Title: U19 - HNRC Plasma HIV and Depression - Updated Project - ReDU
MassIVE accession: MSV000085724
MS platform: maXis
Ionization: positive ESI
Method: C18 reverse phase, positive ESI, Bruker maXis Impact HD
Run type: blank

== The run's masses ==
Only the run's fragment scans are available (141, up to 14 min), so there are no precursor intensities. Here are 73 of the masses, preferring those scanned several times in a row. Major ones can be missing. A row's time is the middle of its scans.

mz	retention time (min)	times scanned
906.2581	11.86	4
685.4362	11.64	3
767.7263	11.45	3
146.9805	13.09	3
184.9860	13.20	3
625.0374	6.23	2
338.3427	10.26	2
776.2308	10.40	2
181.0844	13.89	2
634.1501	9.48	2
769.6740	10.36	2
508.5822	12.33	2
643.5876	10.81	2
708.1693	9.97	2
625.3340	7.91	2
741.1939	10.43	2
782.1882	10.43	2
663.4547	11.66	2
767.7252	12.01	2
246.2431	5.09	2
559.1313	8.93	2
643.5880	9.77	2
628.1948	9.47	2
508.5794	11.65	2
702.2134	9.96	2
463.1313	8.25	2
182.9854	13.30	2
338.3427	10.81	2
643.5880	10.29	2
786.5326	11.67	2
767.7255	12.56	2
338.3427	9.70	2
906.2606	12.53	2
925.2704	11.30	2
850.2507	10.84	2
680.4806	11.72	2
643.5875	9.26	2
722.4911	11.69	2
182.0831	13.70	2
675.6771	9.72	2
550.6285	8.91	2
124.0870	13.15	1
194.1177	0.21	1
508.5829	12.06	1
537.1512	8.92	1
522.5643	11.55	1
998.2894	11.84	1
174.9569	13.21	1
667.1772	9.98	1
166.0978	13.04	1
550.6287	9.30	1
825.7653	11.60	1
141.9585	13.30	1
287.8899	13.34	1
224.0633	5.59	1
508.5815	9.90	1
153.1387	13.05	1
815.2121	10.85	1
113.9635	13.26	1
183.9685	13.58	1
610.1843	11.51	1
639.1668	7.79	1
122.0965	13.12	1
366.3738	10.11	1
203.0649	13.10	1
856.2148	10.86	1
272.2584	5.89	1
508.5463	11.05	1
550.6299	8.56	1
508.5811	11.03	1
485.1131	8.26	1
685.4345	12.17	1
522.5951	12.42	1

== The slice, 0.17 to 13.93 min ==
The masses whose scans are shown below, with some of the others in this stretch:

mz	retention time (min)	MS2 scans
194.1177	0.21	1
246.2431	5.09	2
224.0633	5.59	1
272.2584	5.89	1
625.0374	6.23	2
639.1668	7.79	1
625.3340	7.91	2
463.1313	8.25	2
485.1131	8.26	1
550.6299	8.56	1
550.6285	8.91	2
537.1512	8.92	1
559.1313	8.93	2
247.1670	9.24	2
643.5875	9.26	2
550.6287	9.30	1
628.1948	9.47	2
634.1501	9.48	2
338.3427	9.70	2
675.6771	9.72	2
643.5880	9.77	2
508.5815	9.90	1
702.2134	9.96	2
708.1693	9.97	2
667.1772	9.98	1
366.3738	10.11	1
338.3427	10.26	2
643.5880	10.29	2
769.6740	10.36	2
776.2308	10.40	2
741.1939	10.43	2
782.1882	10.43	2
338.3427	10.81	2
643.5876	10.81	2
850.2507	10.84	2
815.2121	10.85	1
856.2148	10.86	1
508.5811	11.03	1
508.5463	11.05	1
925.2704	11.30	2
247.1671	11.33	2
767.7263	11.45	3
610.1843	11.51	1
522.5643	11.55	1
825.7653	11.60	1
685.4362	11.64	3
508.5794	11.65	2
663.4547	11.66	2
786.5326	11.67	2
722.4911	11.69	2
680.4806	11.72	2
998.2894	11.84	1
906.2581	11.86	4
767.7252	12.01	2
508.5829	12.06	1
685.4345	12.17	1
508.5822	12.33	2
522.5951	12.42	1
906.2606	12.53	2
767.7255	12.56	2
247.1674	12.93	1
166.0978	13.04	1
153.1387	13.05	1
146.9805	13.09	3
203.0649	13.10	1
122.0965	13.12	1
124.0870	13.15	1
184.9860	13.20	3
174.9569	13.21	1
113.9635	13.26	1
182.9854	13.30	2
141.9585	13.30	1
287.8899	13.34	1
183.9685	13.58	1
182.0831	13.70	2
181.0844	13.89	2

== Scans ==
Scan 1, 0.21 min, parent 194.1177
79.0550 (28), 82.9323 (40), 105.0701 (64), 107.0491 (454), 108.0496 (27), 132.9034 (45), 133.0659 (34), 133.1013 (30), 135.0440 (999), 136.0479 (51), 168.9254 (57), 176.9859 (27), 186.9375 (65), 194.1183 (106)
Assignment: Ion formula C11H16NO2+; adduct and structure open.
Peaks:
- 194.1183: C11H16NO2+ (precursor)
- 135.0440: C8H7O2+ (loss of C3H9N)
- 107.0491: C7H7O+ (loss of C4H9NO)
- 105.0701: C8H9+ (loss of C3H7NO2)
Candidates, with the chance of each:
- (4-carboxyphenyl)methyl-trimethylazanium, C[N+](C)(C)Cc1ccc(C(=O)O)cc1 as [M]+: 0.14
- 2-phenyl-2-(trimethylazaniumyl)acetate, C[N+](C)(C)C(C(=O)[O-])c1ccccc1 as [M+H]+: 0.03
- C[N+](C)(C)CC(=O)c1ccc(O)cc1 as [M]+ (in silico): 0.03
- none of these: 0.80

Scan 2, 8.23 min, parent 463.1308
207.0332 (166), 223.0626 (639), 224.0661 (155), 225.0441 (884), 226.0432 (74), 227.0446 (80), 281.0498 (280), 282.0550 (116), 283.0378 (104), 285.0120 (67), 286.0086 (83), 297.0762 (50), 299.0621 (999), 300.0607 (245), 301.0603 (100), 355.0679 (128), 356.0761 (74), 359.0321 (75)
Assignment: No formula scored well. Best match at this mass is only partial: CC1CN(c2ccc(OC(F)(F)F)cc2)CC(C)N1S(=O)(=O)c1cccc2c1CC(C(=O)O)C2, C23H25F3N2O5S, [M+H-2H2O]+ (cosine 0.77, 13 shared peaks).

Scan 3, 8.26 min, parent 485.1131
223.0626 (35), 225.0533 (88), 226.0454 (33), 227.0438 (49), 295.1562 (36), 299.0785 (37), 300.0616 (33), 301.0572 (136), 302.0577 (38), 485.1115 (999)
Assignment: Ion formula C23H21F3N2NaO3S+; adduct and structure open. This ion alone may not settle the call.

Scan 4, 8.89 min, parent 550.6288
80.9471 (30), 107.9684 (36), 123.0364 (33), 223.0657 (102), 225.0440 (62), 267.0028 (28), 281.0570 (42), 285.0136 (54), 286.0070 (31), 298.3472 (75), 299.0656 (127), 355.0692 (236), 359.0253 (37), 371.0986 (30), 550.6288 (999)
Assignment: Likely siloxane background ion.

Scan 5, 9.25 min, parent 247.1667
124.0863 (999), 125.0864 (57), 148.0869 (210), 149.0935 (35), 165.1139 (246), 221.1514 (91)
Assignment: Best ion formula, uncertain: C12H19N6+.
Peaks:
- 221.1514: C10H17N6+ (loss of C2H2)
- 165.1139: C8H13N4+ (loss of C4H6N2)
- 148.0869: C8H10N3+ (loss of C4H9N3)
- 124.0863: C6H10N3+

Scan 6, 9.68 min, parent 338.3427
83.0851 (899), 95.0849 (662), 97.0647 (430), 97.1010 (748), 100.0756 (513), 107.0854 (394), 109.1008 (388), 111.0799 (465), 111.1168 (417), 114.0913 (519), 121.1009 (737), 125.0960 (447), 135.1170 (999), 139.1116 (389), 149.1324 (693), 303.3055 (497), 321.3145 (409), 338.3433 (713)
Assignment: Ion formula C22H44NO+; adduct and structure open.
Peaks:
- 338.3433: C22H44NO+ (precursor)
- 321.3145: C22H41O+ (loss of NH3)
- 303.3055: C22H39+ (loss of H2O + NH3)
- 149.1324: C11H17+
- 139.1116: C9H15O+
- 135.1170: C10H15+
- 125.0960: C8H13O+
- 121.1009: C9H13+
- 114.0913: C6H12NO+
- 111.1168: C8H15+
- 111.0799: C7H11O+
- 109.1008: C8H13+
- 107.0854: C8H11+
- 100.0756: C5H10NO+
- 97.1010: C7H13+
- 97.0647: C6H9O+
- 95.0849: C7H11+
- 83.0851: C6H11+

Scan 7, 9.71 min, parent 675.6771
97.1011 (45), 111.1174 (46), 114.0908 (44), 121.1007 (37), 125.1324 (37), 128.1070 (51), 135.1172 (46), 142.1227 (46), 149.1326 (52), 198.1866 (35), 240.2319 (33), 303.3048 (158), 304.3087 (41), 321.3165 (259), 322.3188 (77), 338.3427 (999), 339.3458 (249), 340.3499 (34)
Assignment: Ion formula C44H87N2O2+; adduct and structure open.
Peaks:
- 338.3427: C22H44NO+
- 321.3165: C22H41O+
- 303.3048: C22H39+
- 149.1326: C11H17+
- 142.1227: C8H16NO+
- 135.1172: C10H15+
- 128.1070: C7H14NO+
- 114.0908: C6H12NO+
- 111.1174: C8H15+
- 97.1011: C7H13+

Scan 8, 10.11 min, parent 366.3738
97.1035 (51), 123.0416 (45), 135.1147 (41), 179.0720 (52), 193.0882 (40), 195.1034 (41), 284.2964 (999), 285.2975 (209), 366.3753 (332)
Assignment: Ion C24H48NO+, likely [M+H]+ of C24H47NO; structure open.
Peaks:
- 366.3753: C24H48NO+ (precursor)
- 284.2964: C18H38NO+ (loss of C6H10)
Candidates for C24H47NO [M+H]+, with the chance of each:
- N-cyclohexyloctadecanamide, CCCCCCCCCCCCCCCCCC(=O)NC1CCCCC1: 0.36
- none of these: 0.64

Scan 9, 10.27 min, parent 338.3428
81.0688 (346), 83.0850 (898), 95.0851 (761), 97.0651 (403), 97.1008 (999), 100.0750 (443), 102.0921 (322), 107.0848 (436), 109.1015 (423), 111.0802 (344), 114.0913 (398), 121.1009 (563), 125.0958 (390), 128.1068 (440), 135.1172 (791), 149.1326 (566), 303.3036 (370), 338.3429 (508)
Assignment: Ion C22H44NO+, likely [M+H]+ of C22H43NO; structure open.
Peaks:
- 338.3429: C22H44NO+ (precursor)
- 303.3036: C22H39+ (loss of H2O + NH3)
- 149.1326: C11H17+
- 135.1172: C10H15+
- 128.1068: C7H14NO+
- 125.0958: C8H13O+
- 121.1009: C9H13+
- 114.0913: C6H12NO+
- 111.0802: C7H11O+
- 109.1015: C8H13+
- 107.0848: C8H11+
- 102.0921: C5H12NO+
- 100.0750: C5H10NO+
- 97.1008: C7H13+
- 97.0651: C6H9O+
- 95.0851: C7H11+
- 83.0850: C6H11+
- 81.0688: C6H9+

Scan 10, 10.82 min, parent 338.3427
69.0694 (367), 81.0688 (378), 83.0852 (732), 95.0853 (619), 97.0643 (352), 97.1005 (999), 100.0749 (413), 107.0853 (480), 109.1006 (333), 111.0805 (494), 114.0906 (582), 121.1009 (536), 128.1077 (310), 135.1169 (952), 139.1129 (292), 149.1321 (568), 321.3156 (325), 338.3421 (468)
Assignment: Ion C22H44NO+, likely [M+H]+ of C22H43NO; structure open.
Peaks:
- 338.3421: C22H44NO+ (precursor)
- 321.3156: C22H41O+ (loss of NH3)
- 149.1321: C11H17+
- 139.1129: C9H15O+
- 135.1169: C10H15+
- 128.1077: C7H14NO+
- 121.1009: C9H13+
- 114.0906: C6H12NO+
- 111.0805: C7H11O+
- 109.1006: C8H13+
- 107.0853: C8H11+
- 100.0749: C5H10NO+
- 97.1005: C7H13+
- 97.0643: C6H9O+
- 95.0853: C7H11+
- 83.0852: C6H11+
- 81.0688: C6H9+
- 69.0694: C5H9+

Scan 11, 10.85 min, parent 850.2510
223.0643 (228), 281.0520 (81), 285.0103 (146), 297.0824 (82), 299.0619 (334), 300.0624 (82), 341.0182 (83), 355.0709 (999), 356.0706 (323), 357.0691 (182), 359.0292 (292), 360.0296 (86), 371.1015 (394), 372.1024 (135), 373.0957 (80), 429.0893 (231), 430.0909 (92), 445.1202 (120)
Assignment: Likely siloxane background ion.

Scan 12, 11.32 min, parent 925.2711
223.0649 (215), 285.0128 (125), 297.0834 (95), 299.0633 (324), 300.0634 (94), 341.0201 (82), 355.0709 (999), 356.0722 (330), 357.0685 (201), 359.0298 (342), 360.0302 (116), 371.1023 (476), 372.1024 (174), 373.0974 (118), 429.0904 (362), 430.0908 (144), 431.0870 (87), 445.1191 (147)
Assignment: Likely siloxane background ion.

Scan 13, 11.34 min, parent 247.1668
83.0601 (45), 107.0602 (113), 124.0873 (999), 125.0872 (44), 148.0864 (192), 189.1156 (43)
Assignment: Best ion formula, uncertain: C12H19N6+.
Peaks:
- 148.0864: C8H10N3+ (loss of C4H9N3)
- 124.0873: C6H10N3+
- 107.0602: C6H7N2+
- 83.0601: C4H7N2+

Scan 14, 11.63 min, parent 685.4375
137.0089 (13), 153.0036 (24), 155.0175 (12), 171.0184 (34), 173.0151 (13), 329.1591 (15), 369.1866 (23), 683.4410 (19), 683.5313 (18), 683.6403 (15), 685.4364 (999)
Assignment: Ion formula C42H63NaO4P+; adduct and structure open. This ion alone may not settle the call.

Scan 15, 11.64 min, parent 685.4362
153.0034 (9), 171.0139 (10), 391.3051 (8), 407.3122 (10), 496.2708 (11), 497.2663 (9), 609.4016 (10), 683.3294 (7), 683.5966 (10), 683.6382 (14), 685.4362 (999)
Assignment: Best ion formula, uncertain: C42H63NaO4P+. This ion alone may not settle the call.

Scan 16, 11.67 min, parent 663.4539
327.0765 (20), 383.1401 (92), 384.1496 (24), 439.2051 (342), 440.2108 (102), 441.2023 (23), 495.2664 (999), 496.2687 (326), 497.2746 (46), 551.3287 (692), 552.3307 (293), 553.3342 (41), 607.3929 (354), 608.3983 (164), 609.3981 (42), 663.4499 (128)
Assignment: Tris(2,4-di-tert-butylphenyl)phosphate, C42H63O4P, [M+H]+, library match (level 2). SMILES CC(C)(C)c1ccc(OP(=O)(Oc2ccc(C(C)(C)C)cc2C(C)(C)C)Oc2ccc(C(C)(C)C)cc2C(C)(C)C)c(C(C)(C)C)c1.
Peaks:
- 663.4499: C42H64O4P+ (precursor)
- 607.3929: C38H56O4P+ (loss of C4H8)
- 551.3287: C34H48O4P+
- 495.2664: C30H40O4P+
- 439.2051: C26H32O4P+
- 383.1401: C22H24O4P+
- 327.0765: C18H16O4P+

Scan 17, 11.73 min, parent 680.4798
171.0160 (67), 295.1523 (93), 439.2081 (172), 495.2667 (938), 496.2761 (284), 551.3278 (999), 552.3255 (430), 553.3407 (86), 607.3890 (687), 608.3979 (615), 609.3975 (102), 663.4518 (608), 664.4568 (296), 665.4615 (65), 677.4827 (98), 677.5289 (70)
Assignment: Elutes with scan 16, and the two masses fit one molecule, C42H63O4P, as [M+H]+ there and [M+NH4]+ here. That would make the ion C42H67NO4P+.
Peaks:
- 663.4518: C42H64O4P+ (loss of NH3)
- 609.3975: C37H56NO4P+•
- 608.3979: C38H57O4P+•
- 607.3890: C38H56O4P+ (loss of C4H11N)
- 553.3407: C34H50O4P+
- 552.3255: C33H47NO4P+
- 551.3278: C34H48O4P+
- 496.2761: C30H41O4P+•
- 495.2667: C30H40O4P+

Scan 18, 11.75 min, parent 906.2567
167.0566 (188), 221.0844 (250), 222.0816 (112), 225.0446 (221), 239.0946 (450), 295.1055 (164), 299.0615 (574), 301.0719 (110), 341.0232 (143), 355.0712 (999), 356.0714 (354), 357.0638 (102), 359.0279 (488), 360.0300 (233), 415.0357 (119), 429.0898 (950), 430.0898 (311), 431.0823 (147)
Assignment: Likely siloxane background ion. A better scan would help confirm this.

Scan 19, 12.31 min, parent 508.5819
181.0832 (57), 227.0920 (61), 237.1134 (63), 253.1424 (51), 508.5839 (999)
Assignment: Best ion formula, uncertain: C35H74N+.

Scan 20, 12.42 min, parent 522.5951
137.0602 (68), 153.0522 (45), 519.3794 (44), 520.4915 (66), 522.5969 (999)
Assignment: Best ion formula, uncertain: C36H76N+.

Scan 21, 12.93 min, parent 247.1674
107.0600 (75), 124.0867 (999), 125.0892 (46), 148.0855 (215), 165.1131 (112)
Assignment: Best ion formula, uncertain: C12H19N6+.
Peaks:
- 165.1131: C8H13N4+ (loss of C4H6N2)
- 124.0867: C6H10N3+
- 107.0600: C6H7N2+

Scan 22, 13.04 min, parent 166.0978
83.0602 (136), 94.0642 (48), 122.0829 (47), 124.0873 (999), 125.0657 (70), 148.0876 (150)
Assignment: Ion C8H12N3O+, likely [M+H]+ of C8H11N3O; structure open.
Peaks:
- 148.0876: C8H10N3+ (loss of H2O)
- 124.0873: C6H10N3+ (loss of C2H2O)
- 94.0642: C6H8N+ (loss of C2H4N2O)
- 83.0602: C4H7N2+ (loss of C4H5NO)
Candidates for C8H11N3O [M+H]+, with the chance of each:
- N-(4,6-dimethylpyrimidin-2-yl)acetamide, CC(=O)Nc1nc(C)cc(C)n1: 0.05
- N-(2,5-dimethylpyrimidin-4-yl)acetamide, CC(=O)Nc1nc(C)ncc1C (in silico): 0.05
- none of these: 0.90

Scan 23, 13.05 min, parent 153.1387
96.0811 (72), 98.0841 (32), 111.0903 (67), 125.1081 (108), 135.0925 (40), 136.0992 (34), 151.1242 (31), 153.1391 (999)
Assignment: Ion formula C9H17N2+; adduct and structure open.
Peaks:
- 153.1391: C9H17N2+ (precursor)
- 125.1081: C7H13N2+ (loss of C2H4)
- 96.0811: C6H10N+ (loss of C3H7N)

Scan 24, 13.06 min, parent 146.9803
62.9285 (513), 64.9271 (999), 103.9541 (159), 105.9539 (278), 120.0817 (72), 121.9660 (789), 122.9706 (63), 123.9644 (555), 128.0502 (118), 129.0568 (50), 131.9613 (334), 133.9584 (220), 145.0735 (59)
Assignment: Likely inorganic or metal-containing ion.

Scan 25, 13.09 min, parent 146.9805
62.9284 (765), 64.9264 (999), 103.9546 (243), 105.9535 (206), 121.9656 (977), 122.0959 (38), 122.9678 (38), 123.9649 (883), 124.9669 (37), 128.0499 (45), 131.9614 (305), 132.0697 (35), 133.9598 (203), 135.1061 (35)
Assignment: Likely inorganic or metal-containing ion.

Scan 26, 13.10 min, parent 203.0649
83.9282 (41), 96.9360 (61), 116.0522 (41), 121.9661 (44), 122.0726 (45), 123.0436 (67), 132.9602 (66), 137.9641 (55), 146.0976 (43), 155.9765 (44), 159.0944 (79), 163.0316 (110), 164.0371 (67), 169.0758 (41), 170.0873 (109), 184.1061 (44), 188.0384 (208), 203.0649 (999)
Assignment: Best ion formula, uncertain: C11H11N2S+. The call may need more than this one scan.

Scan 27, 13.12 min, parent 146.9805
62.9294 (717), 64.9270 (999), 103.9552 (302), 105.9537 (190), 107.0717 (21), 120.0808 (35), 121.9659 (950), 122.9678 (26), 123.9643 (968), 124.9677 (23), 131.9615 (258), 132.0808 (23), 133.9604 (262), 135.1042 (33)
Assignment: Likely inorganic or metal-containing ion.

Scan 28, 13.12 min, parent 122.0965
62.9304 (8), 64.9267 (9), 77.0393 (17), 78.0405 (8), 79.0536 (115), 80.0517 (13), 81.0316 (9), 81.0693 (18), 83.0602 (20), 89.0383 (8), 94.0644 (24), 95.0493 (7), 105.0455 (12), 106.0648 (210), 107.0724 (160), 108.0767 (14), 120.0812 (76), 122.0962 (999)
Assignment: Ion C8H12N+, likely [M+H]+ of C8H11N; structure open.
Peaks:
- 122.0962: C8H12N+ (precursor)
- 107.0724: C7H9N+•
- 106.0648: C7H8N+ (loss of CH4)
- 94.0644: C6H8N+ (loss of C2H4)
- 81.0693: C6H9+ (loss of C2H3N)
- 79.0536: C6H7+ (loss of C2H5N)
- 77.0393: C6H5+ (loss of C2H7N)
Candidates for C8H11N [M+H]+, with the chance of each:
- 2,4,6-Trimethylpyridine, Cc1cc(C)nc(C)c1: 0.21
- 3,5-Xylidine, Cc1cc(C)cc(N)c1: 0.04
- 2,3-Xylidine, Cc1cccc(N)c1C: 0.03
- 2,4-Dimethylaniline, Cc1ccc(N)c(C)c1: 0.03
- none of these: 0.69

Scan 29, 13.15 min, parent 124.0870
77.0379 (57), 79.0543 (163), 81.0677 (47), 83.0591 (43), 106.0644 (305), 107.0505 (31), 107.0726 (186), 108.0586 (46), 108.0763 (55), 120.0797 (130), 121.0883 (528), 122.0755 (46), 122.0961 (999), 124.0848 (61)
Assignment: Ion formula C6H10N3+; adduct and structure open. Possibly formed in the source. Some main peaks are unassigned, so the spectrum may be mixed.

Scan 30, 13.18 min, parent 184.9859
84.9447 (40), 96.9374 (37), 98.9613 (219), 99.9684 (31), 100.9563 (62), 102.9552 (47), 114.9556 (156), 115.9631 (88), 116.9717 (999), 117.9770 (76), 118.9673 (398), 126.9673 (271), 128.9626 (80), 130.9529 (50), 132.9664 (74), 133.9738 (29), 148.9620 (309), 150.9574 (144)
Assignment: Likely inorganic or metal-containing ion.

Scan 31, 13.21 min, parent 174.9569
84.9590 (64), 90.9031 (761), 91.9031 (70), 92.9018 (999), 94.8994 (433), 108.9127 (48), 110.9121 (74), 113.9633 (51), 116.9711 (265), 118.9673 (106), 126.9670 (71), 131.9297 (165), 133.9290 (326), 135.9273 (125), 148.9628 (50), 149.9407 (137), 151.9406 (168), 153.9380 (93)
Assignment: Likely inorganic or metal-containing ion.

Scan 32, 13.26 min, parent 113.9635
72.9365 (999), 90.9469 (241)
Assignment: Probably not a sample metabolite as such: iron adduct ion, FeC2H4NO+.

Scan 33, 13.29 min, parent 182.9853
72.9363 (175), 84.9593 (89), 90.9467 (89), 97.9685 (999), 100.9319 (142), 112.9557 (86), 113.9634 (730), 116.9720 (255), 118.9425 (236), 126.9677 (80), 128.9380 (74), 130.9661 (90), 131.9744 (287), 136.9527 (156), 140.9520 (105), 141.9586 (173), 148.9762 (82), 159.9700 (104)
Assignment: Likely inorganic or metal-containing ion.

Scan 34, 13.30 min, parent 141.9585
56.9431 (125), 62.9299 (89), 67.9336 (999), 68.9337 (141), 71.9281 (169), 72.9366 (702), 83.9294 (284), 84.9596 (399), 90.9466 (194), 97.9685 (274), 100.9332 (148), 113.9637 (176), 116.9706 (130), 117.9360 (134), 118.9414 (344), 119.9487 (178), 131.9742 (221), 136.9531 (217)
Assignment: Likely inorganic or metal-containing ion.

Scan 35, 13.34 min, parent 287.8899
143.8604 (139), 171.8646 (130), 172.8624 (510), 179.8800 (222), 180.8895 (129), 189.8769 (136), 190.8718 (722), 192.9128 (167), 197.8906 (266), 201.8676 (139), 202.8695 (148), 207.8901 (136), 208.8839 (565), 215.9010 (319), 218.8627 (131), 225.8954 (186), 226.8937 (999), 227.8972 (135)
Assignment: Likely inorganic or metal-containing ion.

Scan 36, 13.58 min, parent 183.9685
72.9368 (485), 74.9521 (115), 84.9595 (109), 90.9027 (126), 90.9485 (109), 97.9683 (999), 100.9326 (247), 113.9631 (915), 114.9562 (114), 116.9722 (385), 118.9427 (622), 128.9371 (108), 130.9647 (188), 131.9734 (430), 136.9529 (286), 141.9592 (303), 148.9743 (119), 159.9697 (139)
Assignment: Likely inorganic or metal-containing ion.

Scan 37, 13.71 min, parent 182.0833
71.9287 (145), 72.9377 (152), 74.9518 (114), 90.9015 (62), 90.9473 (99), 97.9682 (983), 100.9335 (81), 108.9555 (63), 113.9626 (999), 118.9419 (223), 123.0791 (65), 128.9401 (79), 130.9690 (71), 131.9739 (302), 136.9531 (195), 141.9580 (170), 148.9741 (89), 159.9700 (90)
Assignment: Likely inorganic or metal-containing ion.

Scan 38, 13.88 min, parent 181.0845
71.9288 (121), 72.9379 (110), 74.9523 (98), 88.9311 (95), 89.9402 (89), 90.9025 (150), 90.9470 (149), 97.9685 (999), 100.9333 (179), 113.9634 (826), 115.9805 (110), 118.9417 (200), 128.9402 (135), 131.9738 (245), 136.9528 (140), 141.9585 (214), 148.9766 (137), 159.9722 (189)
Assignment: Likely inorganic or metal-containing ion.

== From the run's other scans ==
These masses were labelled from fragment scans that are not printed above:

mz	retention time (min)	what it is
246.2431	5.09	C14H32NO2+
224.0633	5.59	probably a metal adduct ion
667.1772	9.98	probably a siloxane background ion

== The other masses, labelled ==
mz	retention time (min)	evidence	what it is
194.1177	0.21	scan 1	C11H16NO2+
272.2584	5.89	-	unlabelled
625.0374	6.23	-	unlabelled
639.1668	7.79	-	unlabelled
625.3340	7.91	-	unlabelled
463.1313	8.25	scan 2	unlabelled
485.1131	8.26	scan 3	probably C23H21F3N2NaO3S+
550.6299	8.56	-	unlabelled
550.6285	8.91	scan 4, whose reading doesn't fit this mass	unlabelled
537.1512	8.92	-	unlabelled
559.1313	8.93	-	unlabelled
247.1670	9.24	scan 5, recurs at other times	tentatively C12H19N6+ (perhaps background, or a peak's tail)
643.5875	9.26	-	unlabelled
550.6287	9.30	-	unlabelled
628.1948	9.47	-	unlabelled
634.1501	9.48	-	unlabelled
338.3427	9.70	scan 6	C22H44NO+
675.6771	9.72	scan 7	C44H87N2O2+
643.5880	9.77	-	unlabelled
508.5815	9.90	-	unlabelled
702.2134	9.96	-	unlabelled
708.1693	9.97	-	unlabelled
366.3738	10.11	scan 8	probably C24H47NO [M+H]+
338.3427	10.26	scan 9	probably C22H43NO [M+H]+
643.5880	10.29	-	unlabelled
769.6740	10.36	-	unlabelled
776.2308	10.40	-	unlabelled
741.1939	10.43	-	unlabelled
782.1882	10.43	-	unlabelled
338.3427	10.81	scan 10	probably C22H43NO [M+H]+
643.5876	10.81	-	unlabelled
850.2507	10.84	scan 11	probably a siloxane background ion
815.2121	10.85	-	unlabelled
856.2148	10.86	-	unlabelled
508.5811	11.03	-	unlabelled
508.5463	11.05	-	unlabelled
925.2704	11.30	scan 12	probably a siloxane background ion
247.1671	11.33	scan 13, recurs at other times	tentatively C12H19N6+ (perhaps background, or a peak's tail)
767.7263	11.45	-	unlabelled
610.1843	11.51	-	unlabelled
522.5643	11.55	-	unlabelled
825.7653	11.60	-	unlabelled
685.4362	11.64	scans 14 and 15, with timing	probably [M+Na]+ of the molecule that gives 663.4547 (putatively Tris(2,4-di-tert-butylphenyl)phosphate), usually a lab contaminant
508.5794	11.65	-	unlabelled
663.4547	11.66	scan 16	putatively Tris(2,4-di-tert-butylphenyl)phosphate, C42H63O4P [M+H]+, usually a lab contaminant
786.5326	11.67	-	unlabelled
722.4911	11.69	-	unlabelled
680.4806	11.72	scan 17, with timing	probably [M+NH4]+ of the molecule that gives 663.4547 (putatively Tris(2,4-di-tert-butylphenyl)phosphate), usually a lab contaminant
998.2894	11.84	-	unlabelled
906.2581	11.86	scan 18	probably a siloxane background ion
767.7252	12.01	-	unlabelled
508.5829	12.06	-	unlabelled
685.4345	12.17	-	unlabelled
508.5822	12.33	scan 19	tentatively C35H74N+
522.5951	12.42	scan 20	tentatively C36H76N+
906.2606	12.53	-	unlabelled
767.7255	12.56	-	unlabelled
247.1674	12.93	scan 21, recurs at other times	tentatively C12H19N6+ (perhaps background, or a peak's tail)
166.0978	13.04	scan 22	probably C8H11N3O [M+H]+
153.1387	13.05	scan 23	C9H17N2+
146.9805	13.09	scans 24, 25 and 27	probably an inorganic or metal-containing ion
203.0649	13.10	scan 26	tentatively C11H11N2S+
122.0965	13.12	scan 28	probably C8H11N [M+H]+
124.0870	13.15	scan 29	probably C6H10N3+ (the spectrum may be mixed)
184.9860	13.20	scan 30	probably an inorganic or metal-containing ion
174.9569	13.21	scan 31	probably an inorganic or metal-containing ion
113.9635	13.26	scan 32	probably an iron adduct ion
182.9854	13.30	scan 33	probably an inorganic or metal-containing ion
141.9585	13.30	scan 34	probably an inorganic or metal-containing ion
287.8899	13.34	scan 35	probably an inorganic or metal-containing ion
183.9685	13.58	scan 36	probably an inorganic or metal-containing ion
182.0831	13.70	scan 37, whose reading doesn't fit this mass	unlabelled
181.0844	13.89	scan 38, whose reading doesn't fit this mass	unlabelled

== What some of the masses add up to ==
- At 11.66 min, 3 masses probably come from one molecule, putatively Tris(2,4-di-tert-butylphenyl)phosphate (C42H63O4P), usually a lab contaminant: 663.4547 [M+H]+, 685.4362 [M+Na]+ and 680.4806 [M+NH4]+.